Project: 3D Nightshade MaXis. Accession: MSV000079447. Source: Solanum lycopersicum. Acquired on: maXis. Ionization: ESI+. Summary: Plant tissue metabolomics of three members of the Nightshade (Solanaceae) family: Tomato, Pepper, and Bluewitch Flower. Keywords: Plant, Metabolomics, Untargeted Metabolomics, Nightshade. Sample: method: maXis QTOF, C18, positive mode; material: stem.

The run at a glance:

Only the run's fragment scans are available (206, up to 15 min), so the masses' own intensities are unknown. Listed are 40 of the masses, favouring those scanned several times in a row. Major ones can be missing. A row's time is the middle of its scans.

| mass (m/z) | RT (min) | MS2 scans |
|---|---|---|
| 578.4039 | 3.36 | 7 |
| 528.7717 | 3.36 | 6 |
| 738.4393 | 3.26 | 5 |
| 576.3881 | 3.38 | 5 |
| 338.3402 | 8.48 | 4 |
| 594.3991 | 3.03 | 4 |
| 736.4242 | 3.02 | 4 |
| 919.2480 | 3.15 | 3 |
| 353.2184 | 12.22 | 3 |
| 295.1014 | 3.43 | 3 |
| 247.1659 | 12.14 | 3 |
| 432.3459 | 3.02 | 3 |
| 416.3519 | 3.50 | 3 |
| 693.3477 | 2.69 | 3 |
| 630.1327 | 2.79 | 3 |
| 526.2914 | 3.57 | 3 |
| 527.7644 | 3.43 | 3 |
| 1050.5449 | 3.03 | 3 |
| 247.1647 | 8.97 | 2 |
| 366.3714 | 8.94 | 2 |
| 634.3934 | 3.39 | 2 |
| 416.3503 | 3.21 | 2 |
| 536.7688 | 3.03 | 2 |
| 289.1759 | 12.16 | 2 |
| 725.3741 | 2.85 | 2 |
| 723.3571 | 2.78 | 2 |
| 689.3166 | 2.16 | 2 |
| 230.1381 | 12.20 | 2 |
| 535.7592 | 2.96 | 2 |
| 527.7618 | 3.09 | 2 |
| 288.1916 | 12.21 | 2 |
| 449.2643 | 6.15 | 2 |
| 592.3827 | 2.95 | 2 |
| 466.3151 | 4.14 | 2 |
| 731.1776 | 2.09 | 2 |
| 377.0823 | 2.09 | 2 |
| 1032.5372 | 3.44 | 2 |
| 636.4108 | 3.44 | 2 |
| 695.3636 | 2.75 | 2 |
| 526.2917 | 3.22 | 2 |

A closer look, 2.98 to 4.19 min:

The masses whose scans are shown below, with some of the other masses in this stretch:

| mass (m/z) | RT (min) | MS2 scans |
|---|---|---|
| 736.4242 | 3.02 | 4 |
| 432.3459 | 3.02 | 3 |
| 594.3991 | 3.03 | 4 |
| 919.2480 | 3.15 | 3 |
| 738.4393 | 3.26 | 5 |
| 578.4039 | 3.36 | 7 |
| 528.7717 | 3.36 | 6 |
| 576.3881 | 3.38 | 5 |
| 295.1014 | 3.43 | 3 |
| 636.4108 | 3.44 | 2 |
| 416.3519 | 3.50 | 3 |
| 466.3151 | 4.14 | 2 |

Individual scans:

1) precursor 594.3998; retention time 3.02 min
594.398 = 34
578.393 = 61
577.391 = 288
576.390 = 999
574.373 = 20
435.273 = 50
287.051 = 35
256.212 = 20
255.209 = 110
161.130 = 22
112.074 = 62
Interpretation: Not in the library, but it fragments like 22,26-Imino-5alpha-cholestan-3beta,16beta-diol (CC1CCC(C(C)C2C(O)CC3C4CCC5CC(O)CCC5(C)C4CCC32C)NC1) offset by +176.0321 = +C6H8O6. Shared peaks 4, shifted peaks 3. That gives C33H55NO8 ([M+H]+). The scaffold is a hypothesis.
Peaks: 594.398 = C33H56NO8+ (precursor) | 576.390 = C33H54NO7+ | 255.209 = C19H27+

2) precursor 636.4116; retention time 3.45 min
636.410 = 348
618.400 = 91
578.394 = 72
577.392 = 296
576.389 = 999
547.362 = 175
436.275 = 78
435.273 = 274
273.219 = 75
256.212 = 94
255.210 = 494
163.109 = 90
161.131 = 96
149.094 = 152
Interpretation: Likely formula C35H57NO9 ([M+H]+, ion C35H58NO9+). Confidence 0.95.
Peaks: 636.410 = C35H58NO9+ (precursor) | 618.400 = C35H56NO8+ | 576.389 = C33H54NO7+ | 547.362 = C32H51O7+ | 435.273 = C25H39O6+ | 255.210 = C19H27+ | 161.131 = C12H17+
Candidates for C35H57NO9 [M+H]+, with the chance of each: CC(=O)OC1CC(C)CNC12OC1CC3C4CCC5CC(OC6OC(CO)C(O)C(O)C6O)CCC5(C)C4CCC3(C)C1C2C (in silico) 19% | none of these 81%

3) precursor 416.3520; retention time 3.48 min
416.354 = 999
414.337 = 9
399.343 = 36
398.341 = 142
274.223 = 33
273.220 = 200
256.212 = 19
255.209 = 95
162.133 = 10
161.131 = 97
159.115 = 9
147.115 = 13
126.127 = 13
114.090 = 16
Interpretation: Level 2: Tomatidine | C27H45NO2 | [M+H]+ | C12C(CC3C4CCC5CC(O)CCC5(C)C4CCC31C)OC1(CCC(C)CN1)C2C.
Peaks: 416.354 = C27H46NO2+ (precursor) | 398.341 = C27H44NO+ | 273.220 = C19H29O+ | 255.209 = C19H27+ | 126.127 = C8H16N+

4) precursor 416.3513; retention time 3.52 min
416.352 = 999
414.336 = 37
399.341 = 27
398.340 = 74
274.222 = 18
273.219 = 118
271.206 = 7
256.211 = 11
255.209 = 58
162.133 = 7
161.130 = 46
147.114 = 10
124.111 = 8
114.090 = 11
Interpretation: Tomatidine, CC1CCC2(NC1)OC1CC3C4CCC5CC(O)CCC5(C)C4CCC3(C)C1C2C; C27H45NO2, [M+H]+. No standard was run. Confidence 0.91.
Peaks: 416.352 = C27H46NO2+ (precursor) | 398.340 = C27H44NO+ | 273.219 = C19H29O+ | 271.206 = C19H27O+ | 255.209 = C19H27+ | 114.090 = C6H12NO+
Candidates for C27H45NO2 [M+H]+, with the chance of each: Tomatidine, CC1CCC2(NC1)OC1CC3C4CCC5CC(O)CCC5(C)C4CCC3(C)C1C2C 91% | none of these 9%

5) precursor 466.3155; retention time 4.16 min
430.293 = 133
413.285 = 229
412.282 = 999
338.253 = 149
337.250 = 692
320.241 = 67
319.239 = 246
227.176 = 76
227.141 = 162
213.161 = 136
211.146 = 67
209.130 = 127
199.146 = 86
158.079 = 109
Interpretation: Putatively glycocholic acid (C26H43NO6, [M+H]+): CC(CCC(=O)NCC(=O)O)C1CCC2C3C(O)CC4CC(O)CCC4(C)C3CC(O)C12C.
Peaks: 430.293 = C26H40NO4+ | 412.282 = C26H38NO3+ | 337.250 = C24H33O+

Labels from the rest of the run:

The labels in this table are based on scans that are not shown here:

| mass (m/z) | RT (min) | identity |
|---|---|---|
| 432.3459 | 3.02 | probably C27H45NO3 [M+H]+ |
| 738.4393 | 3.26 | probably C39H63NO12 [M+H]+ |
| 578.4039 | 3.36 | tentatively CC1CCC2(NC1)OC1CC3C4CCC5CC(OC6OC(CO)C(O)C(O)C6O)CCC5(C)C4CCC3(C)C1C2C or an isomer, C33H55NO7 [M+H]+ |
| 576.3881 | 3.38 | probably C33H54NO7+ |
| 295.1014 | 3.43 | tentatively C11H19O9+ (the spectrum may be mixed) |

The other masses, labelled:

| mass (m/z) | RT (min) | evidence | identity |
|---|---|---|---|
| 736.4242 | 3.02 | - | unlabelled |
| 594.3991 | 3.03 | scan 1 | probably C33H55NO8 [M+H]+ |
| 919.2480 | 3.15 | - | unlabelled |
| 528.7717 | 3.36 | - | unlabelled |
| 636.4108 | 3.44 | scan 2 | probably C35H57NO9 [M+H]+ |
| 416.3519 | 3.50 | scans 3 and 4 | putatively Tomatidine, C27H45NO2 [M+H]+ |
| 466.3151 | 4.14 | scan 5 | putatively glycocholic acid, C26H43NO6 [M+H]+ |